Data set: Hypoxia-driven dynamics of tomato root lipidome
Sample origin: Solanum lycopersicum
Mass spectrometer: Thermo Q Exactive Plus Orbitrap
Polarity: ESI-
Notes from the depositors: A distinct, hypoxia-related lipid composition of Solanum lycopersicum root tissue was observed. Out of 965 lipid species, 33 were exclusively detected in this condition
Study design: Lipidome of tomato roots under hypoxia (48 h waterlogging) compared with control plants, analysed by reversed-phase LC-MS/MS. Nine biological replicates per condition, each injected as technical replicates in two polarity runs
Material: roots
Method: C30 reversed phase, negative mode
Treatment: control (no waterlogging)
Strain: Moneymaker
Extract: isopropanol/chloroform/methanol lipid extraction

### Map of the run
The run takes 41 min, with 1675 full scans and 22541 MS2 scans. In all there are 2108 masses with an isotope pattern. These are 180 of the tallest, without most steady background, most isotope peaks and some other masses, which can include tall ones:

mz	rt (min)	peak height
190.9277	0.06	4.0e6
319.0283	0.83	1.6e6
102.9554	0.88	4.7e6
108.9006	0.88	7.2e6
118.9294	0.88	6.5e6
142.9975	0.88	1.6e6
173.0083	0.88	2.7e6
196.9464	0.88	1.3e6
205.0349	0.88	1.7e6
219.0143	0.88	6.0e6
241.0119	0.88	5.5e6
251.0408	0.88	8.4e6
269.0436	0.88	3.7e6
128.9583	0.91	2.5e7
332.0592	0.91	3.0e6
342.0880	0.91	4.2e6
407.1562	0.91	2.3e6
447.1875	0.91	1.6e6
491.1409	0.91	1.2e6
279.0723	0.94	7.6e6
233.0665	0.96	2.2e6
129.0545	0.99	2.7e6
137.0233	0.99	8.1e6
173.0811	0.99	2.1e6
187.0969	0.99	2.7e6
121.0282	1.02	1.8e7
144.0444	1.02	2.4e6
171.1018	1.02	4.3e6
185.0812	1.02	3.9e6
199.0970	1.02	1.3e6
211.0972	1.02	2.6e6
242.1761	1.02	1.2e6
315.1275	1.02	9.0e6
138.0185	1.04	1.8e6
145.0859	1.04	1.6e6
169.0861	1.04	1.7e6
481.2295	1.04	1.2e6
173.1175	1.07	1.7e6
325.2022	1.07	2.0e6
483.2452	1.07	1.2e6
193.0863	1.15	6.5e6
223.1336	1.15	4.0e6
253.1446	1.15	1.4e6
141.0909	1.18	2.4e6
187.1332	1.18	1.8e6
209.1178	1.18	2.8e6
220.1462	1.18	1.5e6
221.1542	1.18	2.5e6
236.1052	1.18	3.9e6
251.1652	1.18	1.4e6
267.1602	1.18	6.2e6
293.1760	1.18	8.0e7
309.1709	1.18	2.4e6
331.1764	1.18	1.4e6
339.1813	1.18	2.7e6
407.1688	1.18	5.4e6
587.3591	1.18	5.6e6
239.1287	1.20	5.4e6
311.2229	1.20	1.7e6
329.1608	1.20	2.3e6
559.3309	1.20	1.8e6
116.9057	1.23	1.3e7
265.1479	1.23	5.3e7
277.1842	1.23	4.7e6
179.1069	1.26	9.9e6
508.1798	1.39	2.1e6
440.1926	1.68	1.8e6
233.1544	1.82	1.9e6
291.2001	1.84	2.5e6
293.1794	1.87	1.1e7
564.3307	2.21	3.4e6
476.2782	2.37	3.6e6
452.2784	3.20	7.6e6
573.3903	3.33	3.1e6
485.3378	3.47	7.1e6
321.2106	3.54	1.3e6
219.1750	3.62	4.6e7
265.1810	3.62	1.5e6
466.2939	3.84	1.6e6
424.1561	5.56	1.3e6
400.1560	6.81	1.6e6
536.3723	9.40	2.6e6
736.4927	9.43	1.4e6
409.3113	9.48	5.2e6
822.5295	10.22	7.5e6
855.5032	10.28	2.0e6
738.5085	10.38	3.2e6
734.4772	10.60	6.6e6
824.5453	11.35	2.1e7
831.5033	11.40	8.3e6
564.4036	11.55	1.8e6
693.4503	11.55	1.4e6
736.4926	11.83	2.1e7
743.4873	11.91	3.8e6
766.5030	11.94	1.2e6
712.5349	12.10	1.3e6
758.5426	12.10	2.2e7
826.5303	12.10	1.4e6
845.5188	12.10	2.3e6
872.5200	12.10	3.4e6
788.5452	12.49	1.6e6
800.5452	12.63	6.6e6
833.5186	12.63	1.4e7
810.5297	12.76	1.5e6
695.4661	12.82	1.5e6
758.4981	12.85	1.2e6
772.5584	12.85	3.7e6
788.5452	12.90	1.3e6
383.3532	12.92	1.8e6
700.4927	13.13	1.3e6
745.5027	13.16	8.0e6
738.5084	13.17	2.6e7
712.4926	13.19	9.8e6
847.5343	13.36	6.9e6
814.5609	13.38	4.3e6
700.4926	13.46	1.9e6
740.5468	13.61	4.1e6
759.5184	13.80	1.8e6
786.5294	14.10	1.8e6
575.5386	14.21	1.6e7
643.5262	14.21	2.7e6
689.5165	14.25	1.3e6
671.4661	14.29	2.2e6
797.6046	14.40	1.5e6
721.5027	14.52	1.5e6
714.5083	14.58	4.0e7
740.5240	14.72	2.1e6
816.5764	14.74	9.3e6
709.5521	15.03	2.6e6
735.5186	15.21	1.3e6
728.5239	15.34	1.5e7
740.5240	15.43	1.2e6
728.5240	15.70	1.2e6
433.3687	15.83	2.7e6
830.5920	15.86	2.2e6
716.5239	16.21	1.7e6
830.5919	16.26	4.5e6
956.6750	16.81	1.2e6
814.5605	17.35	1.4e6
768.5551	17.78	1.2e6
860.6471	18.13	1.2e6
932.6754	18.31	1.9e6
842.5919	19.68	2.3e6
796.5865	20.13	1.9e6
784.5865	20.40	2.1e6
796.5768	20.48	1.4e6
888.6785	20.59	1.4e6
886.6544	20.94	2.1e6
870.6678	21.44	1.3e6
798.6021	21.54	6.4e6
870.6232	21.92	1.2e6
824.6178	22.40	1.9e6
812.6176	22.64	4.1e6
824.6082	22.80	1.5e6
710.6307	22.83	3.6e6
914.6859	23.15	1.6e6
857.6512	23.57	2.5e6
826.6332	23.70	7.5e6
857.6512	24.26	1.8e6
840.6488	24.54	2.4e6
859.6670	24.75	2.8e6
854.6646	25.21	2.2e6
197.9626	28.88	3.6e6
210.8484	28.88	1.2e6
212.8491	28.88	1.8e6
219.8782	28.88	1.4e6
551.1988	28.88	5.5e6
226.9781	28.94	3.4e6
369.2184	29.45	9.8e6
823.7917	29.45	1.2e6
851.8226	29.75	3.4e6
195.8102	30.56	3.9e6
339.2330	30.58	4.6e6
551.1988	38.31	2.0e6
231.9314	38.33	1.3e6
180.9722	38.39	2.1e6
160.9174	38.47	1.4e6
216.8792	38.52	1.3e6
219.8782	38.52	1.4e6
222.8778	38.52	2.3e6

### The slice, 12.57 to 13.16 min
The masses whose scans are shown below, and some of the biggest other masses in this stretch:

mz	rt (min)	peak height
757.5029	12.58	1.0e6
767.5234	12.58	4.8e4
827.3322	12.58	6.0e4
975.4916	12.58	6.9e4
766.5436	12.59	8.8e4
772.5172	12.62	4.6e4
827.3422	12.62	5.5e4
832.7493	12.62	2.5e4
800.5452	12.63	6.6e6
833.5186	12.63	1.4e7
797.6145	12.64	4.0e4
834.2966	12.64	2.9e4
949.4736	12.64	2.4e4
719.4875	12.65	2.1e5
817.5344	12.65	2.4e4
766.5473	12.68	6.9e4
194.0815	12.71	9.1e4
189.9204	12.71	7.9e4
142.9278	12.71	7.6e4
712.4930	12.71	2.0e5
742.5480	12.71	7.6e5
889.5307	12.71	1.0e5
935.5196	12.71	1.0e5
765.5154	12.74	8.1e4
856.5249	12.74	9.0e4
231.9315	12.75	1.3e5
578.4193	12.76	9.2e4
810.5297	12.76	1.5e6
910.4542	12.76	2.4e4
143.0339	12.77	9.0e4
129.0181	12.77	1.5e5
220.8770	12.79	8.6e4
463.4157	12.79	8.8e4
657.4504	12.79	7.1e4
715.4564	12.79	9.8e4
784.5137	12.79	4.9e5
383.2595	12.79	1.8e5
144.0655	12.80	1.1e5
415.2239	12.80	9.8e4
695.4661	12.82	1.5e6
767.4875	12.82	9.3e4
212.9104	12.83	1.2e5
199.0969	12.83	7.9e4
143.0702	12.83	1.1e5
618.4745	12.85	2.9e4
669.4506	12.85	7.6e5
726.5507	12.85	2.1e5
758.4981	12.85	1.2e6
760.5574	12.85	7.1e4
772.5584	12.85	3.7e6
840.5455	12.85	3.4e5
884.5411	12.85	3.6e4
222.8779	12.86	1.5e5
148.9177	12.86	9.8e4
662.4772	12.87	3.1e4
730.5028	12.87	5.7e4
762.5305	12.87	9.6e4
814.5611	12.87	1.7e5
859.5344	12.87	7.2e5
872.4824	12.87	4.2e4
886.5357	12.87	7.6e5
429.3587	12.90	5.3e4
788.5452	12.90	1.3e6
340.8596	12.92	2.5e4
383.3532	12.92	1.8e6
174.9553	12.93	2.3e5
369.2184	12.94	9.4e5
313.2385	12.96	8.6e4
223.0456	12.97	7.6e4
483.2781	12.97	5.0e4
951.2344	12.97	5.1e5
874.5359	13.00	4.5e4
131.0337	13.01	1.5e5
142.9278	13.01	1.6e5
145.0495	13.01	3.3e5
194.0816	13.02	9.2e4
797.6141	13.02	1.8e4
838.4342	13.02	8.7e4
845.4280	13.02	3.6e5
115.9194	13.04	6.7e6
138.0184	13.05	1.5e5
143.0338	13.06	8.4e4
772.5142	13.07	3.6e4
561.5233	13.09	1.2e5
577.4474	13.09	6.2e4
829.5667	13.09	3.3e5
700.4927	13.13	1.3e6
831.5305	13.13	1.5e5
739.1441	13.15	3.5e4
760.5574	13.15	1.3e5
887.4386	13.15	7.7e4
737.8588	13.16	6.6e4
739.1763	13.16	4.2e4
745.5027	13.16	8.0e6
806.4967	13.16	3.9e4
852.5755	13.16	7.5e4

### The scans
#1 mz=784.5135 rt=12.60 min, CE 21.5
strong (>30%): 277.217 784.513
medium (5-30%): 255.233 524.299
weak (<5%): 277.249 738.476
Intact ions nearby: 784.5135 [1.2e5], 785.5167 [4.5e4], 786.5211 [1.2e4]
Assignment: Likely the lipid PS 36:3 (C42H76NO10P, [M-H]-). (p = 0.85).
Peak assignments: 784.513 precursor; 524.299 C24H47NO9P-; 277.217 C18H29O2-; 255.233 C16H31O2-

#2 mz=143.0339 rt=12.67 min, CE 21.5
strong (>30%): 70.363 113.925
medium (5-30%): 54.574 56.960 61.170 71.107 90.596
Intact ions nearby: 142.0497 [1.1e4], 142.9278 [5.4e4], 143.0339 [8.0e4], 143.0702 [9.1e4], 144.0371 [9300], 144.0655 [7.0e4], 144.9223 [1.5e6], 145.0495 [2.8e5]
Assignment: Likely inorganic or metal-containing ion. This scan alone may not settle the call. (p = 0.78) The spectrum may be mixed.

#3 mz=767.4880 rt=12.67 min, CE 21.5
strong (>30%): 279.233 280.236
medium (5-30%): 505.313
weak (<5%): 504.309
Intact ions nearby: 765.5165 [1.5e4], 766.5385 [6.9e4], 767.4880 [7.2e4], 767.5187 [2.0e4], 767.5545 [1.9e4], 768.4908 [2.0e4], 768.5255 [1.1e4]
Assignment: Tentative composition C42H72O10P-.
Peak assignments: 505.313 C22H50O10P-; 279.233 C18H31O2-

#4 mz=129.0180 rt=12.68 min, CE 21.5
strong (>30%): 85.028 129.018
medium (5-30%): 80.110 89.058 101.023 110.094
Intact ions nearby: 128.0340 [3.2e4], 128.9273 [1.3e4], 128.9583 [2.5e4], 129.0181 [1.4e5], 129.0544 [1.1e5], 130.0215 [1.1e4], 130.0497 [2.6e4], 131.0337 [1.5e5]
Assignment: Likely inorganic or metal-containing ion. This scan alone may not settle the call. (p = 0.78) The spectrum may be mixed.

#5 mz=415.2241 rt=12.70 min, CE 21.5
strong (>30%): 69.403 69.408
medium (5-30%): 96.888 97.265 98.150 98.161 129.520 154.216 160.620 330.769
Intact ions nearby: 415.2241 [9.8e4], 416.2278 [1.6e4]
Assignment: Tentative composition C23H31N2O5-. Another ion of the same compound would help confirm this. Some main peaks are unassigned, so the spectrum may be mixed.

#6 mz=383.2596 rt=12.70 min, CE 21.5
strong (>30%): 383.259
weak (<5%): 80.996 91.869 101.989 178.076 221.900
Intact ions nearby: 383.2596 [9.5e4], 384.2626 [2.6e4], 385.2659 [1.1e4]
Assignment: Tentative composition C25H35O3-. This scan alone may not settle the call.

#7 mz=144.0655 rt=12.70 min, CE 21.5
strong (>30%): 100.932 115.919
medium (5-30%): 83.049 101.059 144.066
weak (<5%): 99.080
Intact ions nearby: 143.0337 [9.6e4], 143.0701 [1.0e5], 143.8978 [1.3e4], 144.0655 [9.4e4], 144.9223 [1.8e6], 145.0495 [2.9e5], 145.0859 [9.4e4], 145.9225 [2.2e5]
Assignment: Likely inorganic or metal-containing ion. (p = 0.80)

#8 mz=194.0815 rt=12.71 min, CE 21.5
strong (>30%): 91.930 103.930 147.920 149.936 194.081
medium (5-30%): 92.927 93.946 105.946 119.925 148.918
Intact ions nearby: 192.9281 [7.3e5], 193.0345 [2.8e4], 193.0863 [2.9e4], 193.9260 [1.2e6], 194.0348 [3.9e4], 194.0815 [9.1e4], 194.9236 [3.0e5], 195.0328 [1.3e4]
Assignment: Likely inorganic or metal-containing ion. (p = 0.80) The spectrum may be mixed.

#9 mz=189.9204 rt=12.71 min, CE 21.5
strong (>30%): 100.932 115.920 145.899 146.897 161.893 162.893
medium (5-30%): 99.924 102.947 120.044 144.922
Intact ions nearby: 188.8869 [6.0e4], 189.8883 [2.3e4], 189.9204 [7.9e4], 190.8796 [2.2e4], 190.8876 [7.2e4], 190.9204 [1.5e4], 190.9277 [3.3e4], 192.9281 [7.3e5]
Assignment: Likely inorganic or metal-containing ion. (p = 0.80)

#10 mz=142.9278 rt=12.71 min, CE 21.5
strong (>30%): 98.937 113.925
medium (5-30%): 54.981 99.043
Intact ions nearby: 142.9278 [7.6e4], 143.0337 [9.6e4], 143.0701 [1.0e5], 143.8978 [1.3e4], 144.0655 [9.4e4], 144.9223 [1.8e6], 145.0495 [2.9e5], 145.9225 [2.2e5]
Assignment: Likely inorganic or metal-containing ion. (p = 0.65) The spectrum may be mixed.

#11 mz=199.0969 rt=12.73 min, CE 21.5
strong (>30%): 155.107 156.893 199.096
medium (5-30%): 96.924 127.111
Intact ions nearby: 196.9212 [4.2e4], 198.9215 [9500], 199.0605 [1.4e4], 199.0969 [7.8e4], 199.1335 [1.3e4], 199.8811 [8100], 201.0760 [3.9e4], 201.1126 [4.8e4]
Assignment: Tentative composition C10H15O4-. May be an in-source fragment.

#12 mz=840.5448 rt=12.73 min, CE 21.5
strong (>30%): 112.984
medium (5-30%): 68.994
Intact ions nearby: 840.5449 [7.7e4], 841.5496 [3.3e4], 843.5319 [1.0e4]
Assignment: Tentative composition C43H77F3NO11-. Another ion of the same compound would help confirm this.

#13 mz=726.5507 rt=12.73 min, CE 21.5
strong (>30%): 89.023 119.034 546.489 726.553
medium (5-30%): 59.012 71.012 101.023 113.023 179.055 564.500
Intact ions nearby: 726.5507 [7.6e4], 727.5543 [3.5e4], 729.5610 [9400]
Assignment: Tentative composition C41H76NO9-.

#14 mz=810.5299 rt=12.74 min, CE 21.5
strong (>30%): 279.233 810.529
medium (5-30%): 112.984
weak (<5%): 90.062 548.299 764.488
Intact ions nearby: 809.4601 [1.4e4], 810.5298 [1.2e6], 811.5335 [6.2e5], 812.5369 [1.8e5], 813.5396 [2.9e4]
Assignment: Likely the lipid PS 38:4 (C44H78NO10P, [M-H]-). (p = 0.86).
Peak assignments: 810.529 precursor; 279.233 C18H31O2-

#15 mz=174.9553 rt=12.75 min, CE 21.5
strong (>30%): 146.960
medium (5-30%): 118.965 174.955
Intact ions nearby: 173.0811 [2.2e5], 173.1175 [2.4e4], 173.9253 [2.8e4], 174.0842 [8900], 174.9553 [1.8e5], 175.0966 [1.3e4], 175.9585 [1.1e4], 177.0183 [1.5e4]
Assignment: Likely inorganic or metal-containing ion. (p = 0.80)

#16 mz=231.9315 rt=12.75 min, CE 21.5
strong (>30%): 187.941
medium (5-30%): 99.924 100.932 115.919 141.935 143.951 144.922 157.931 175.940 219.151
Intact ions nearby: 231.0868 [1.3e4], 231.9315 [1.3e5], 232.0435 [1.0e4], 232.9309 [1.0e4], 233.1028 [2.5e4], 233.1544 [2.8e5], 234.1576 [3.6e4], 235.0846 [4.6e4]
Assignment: Likely inorganic or metal-containing ion. (p = 0.80)

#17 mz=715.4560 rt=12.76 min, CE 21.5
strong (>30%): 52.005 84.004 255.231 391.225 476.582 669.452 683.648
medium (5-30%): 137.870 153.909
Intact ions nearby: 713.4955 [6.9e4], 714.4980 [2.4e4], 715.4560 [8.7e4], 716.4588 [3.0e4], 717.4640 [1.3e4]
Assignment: Tentative composition C38H68O10P-.

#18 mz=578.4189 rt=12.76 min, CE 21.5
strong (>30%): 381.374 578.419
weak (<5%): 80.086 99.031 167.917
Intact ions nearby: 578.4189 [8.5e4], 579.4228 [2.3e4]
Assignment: Tentatively the lipid LPE 25:0 (C30H62NO7P, [M-H]-). (p = 0.51).
Peak assignments: 578.419 precursor; 381.374 C25H49O2-

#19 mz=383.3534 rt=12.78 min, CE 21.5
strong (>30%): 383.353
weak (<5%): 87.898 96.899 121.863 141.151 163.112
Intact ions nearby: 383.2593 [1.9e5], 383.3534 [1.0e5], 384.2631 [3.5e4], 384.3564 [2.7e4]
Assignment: Ion formula C24H47O3-; adduct and structure open. This scan alone may not settle the call. The spectrum may be mixed.

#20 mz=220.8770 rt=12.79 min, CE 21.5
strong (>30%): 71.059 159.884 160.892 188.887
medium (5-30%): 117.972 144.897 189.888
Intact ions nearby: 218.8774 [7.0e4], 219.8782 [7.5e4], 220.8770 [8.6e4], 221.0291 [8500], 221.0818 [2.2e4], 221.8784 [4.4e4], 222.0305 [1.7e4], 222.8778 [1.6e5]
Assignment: Likely inorganic or metal-containing ion. (p = 0.80)

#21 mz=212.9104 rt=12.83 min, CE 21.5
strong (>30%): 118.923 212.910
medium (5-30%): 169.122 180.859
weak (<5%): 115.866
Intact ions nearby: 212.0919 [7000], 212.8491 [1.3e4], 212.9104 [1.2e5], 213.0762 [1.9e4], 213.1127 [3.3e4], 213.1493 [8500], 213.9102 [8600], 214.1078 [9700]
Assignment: Likely inorganic or metal-containing ion. This scan alone may not settle the call. (p = 0.78)

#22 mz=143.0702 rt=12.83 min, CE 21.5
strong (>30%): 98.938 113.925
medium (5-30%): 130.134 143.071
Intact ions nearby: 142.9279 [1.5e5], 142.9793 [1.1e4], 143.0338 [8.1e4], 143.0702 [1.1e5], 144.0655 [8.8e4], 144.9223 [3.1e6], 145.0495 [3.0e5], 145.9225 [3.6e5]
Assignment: Likely inorganic or metal-containing ion. This scan alone may not settle the call. (p = 0.78) The spectrum may be mixed.

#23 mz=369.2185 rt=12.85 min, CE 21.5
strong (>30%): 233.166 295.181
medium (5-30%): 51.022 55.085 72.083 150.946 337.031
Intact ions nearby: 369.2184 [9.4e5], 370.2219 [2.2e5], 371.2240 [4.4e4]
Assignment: Tentative composition C22H29N2O3-. (p = 0.74).
Peak assignments: 295.181 C19H23N2O-; 233.166 C14H21N2O-; 72.083 C4H10N-

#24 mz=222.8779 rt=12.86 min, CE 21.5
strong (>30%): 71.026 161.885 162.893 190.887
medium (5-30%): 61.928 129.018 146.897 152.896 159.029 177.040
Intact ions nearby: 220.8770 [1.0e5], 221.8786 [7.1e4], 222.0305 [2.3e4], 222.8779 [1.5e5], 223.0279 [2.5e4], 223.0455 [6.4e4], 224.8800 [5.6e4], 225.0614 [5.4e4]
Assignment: Likely inorganic or metal-containing ion. (p = 0.80)

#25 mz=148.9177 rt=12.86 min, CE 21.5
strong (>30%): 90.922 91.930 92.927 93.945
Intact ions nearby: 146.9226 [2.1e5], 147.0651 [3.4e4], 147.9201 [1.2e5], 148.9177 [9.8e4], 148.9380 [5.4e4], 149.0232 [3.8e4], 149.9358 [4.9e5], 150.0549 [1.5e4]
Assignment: Likely inorganic or metal-containing ion. (p = 0.80)

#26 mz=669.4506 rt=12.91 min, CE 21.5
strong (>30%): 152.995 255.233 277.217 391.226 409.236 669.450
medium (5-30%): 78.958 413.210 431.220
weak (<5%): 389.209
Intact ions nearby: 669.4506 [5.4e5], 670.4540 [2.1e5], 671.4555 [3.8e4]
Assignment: [M-H]- of PA 16:0_18:3, C37H67O8P (rule-based lipid annotation). Double-bond positions are not determined.
Peak assignments: 669.450 precursor; 431.220 C21H36O7P-; 413.210 C21H34O6P-; 409.236 C19H38O7P-; 391.226 C19H36O6P-; 277.217 C18H29O2-; 255.233 C16H31O2-

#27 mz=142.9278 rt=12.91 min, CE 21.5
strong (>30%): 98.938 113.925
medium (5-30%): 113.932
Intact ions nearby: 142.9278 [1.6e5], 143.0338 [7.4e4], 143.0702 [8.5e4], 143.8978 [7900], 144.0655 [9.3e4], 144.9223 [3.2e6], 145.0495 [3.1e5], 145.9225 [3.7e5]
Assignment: Likely inorganic or metal-containing ion. This scan alone may not settle the call. (p = 0.78) The spectrum may be mixed.

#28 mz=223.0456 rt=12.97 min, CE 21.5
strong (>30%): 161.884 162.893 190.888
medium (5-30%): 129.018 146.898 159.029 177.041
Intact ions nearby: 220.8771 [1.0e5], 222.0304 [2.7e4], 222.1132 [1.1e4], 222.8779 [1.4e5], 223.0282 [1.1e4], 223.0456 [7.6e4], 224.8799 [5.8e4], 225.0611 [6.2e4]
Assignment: Likely inorganic or metal-containing ion. (p = 0.80) The spectrum may be mixed.

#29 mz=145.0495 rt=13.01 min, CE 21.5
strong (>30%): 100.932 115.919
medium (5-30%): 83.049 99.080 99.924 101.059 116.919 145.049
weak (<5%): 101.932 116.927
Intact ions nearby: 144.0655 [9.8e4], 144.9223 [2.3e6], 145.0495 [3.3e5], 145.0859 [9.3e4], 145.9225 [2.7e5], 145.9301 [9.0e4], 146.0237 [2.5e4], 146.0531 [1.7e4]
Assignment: Likely inorganic or metal-containing ion. (p = 0.80) The spectrum may be mixed.

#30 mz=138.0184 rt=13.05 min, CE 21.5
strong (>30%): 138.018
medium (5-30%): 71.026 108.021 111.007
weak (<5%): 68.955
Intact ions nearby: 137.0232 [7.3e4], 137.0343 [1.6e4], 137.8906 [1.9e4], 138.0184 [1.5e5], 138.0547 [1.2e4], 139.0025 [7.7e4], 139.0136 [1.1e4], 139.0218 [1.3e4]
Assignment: Likely inorganic or metal-containing ion. This scan alone may not settle the call. (p = 0.78)

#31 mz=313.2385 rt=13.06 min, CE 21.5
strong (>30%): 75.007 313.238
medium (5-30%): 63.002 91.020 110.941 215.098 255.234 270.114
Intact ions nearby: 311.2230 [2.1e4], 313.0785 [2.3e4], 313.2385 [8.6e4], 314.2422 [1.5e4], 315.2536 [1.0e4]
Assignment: Likely formula C18H34O4 ([M-H]-, ion C18H33O4-). Some main peaks are unassigned, so the spectrum may be mixed.

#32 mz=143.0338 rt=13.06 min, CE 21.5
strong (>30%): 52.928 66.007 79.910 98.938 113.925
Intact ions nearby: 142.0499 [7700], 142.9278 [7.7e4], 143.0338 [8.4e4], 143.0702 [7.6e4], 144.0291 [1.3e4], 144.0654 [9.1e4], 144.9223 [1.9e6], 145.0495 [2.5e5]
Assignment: Likely inorganic or metal-containing ion. This scan alone may not settle the call. (p = 0.78) The spectrum may be mixed.

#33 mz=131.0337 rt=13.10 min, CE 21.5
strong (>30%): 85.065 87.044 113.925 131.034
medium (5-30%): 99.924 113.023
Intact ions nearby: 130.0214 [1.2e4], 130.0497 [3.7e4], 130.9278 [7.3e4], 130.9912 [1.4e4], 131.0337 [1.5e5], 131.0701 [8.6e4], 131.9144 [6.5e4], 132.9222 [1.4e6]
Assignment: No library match. No confident formula. Neutral losses: CO2 to 87.044. The spectrum may be mixed.

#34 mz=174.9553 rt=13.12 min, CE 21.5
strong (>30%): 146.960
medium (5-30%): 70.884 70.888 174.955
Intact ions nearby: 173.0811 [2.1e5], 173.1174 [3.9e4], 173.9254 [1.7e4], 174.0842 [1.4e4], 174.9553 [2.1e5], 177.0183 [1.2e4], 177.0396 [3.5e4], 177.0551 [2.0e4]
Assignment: Likely inorganic or metal-containing ion. (p = 0.65)

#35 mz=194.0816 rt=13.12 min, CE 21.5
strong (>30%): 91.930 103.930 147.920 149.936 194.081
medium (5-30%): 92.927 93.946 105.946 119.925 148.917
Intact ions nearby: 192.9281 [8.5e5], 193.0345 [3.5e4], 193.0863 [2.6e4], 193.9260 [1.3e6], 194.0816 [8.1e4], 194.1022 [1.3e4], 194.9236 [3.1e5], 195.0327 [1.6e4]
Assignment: Likely inorganic or metal-containing ion. (p = 0.80) The spectrum may be mixed.

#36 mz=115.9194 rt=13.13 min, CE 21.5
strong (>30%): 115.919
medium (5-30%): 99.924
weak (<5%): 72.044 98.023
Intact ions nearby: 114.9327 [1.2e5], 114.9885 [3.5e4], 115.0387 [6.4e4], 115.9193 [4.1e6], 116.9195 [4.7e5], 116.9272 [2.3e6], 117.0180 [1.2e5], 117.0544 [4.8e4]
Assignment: Likely inorganic or metal-containing ion. (p = 0.80)

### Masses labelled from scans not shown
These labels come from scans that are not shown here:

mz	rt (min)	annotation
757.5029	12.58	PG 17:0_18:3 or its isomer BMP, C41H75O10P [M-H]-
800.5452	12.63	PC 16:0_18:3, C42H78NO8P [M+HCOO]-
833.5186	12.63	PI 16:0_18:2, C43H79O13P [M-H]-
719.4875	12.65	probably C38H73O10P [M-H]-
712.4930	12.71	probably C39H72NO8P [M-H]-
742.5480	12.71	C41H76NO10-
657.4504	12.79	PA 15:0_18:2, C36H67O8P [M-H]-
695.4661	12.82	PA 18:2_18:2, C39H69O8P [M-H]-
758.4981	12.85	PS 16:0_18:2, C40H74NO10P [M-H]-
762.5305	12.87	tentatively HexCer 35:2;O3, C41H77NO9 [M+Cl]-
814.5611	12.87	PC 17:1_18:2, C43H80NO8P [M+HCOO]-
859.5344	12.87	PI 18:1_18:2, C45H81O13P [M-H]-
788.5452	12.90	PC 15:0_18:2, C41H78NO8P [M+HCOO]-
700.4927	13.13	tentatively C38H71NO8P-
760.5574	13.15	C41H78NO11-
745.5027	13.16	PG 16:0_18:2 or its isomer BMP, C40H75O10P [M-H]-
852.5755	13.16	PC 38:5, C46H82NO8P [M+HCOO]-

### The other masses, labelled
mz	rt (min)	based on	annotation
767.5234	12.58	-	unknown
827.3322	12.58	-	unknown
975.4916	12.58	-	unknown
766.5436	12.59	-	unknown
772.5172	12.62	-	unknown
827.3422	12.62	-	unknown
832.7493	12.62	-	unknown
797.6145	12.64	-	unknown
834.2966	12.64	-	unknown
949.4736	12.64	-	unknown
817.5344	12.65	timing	probably [M+NO3]- of the molecule that gives 800.5452 (PC 16:0_18:3)
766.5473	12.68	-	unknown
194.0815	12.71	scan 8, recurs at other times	probably an inorganic or metal-containing ion (perhaps background, or a peak's tail)
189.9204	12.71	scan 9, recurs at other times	probably an inorganic or metal-containing ion (perhaps background, or a peak's tail)
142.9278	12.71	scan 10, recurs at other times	probably an inorganic or metal-containing ion (perhaps background, or a peak's tail)
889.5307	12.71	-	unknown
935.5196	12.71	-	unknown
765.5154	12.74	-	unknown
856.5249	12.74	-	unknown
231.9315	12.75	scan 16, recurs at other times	probably an inorganic or metal-containing ion (perhaps background, or a peak's tail)
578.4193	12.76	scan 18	tentatively LPE 25:0, C30H62NO7P [M-H]-
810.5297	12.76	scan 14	likely PS 38:4, C44H78NO10P [M-H]-
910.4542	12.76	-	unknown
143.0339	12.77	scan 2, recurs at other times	probably an inorganic or metal-containing ion (perhaps background, or a peak's tail)
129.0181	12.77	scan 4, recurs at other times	probably an inorganic or metal-containing ion (perhaps background, or a peak's tail)
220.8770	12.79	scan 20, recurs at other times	probably an inorganic or metal-containing ion (perhaps background, or a peak's tail)
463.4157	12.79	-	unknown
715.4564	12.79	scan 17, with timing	probably [M+HCOO]- of the molecule that gives 669.4506 (PA 16:0_18:3)
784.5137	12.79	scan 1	likely PS 36:3, C42H76NO10P [M-H]-
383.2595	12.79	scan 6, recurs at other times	tentatively C25H35O3- (perhaps background, or a peak's tail)
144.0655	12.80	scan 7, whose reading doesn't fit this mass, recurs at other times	unknown (perhaps background, or a peak's tail)
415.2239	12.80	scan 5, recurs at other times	tentatively C23H31N2O5- (the spectrum may be mixed) (perhaps background, or a peak's tail)
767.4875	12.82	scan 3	tentatively C42H72O10P-
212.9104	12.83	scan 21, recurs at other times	probably an inorganic or metal-containing ion (perhaps background, or a peak's tail)
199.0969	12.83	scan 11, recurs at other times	tentatively C10H15O4- (perhaps background, or a peak's tail)
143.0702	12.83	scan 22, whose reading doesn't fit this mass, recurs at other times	unknown (perhaps background, or a peak's tail)
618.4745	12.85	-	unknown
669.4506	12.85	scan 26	PA 16:0_18:3, C37H67O8P [M-H]-
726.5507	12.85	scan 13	tentatively C41H76NO9-
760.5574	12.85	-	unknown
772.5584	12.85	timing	probably [M+HCOO]- of the molecule that gives 762.5305 (tentatively HexCer 35:2;O3)
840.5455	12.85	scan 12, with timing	probably [M+CF3COO]- of the molecule that gives 762.5305 (tentatively HexCer 35:2;O3)
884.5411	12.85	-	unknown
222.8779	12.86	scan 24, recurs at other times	probably an inorganic or metal-containing ion (perhaps background, or a peak's tail)
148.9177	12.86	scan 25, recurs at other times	probably an inorganic or metal-containing ion (perhaps background, or a peak's tail)
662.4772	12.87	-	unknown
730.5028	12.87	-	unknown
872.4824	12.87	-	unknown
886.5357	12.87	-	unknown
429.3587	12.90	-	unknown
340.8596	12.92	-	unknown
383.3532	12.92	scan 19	probably C24H47O3- (the spectrum may be mixed)
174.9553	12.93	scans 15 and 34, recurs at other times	probably an inorganic or metal-containing ion (perhaps background, or a peak's tail)
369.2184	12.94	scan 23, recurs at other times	tentatively C22H29N2O3- (perhaps background, or a peak's tail)
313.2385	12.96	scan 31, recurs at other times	probably C18H34O4 [M-H]- (the spectrum may be mixed) (perhaps background, or a peak's tail)
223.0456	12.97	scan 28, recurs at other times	probably an inorganic or metal-containing ion (perhaps background, or a peak's tail)
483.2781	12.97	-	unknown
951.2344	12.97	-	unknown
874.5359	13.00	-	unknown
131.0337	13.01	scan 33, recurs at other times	unknown (perhaps background, or a peak's tail)
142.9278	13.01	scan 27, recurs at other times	probably an inorganic or metal-containing ion (perhaps background, or a peak's tail)
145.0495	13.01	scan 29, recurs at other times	probably an inorganic or metal-containing ion (perhaps background, or a peak's tail)
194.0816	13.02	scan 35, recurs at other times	probably an inorganic or metal-containing ion (perhaps background, or a peak's tail)
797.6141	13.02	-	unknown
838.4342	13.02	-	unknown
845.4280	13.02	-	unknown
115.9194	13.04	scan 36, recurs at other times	probably an inorganic or metal-containing ion (perhaps background, or a peak's tail)
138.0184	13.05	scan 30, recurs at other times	probably an inorganic or metal-containing ion (perhaps background, or a peak's tail)
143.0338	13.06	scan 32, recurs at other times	probably an inorganic or metal-containing ion (perhaps background, or a peak's tail)
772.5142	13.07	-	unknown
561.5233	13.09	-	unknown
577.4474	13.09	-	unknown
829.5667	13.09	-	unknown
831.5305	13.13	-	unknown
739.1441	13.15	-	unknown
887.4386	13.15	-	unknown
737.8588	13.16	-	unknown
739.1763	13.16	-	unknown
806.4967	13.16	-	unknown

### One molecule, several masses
- At 12.63 min, 2 masses probably come from one molecule, PC 16:0_18:3 (C42H78NO8P): 800.5452 [M+HCOO]- and 817.5344 [M+NO3]-.
- At 12.85 min, 2 masses probably come from one molecule, PA 16:0_18:3 (C37H67O8P): 669.4506 [M-H]- and 715.4564 [M+HCOO]-.
- At 12.87 min, 3 masses probably come from one molecule, tentatively HexCer 35:2;O3 (C41H77NO9): 762.5305 [M+Cl]-, 772.5584 [M+HCOO]- and 840.5455 [M+CF3COO]-.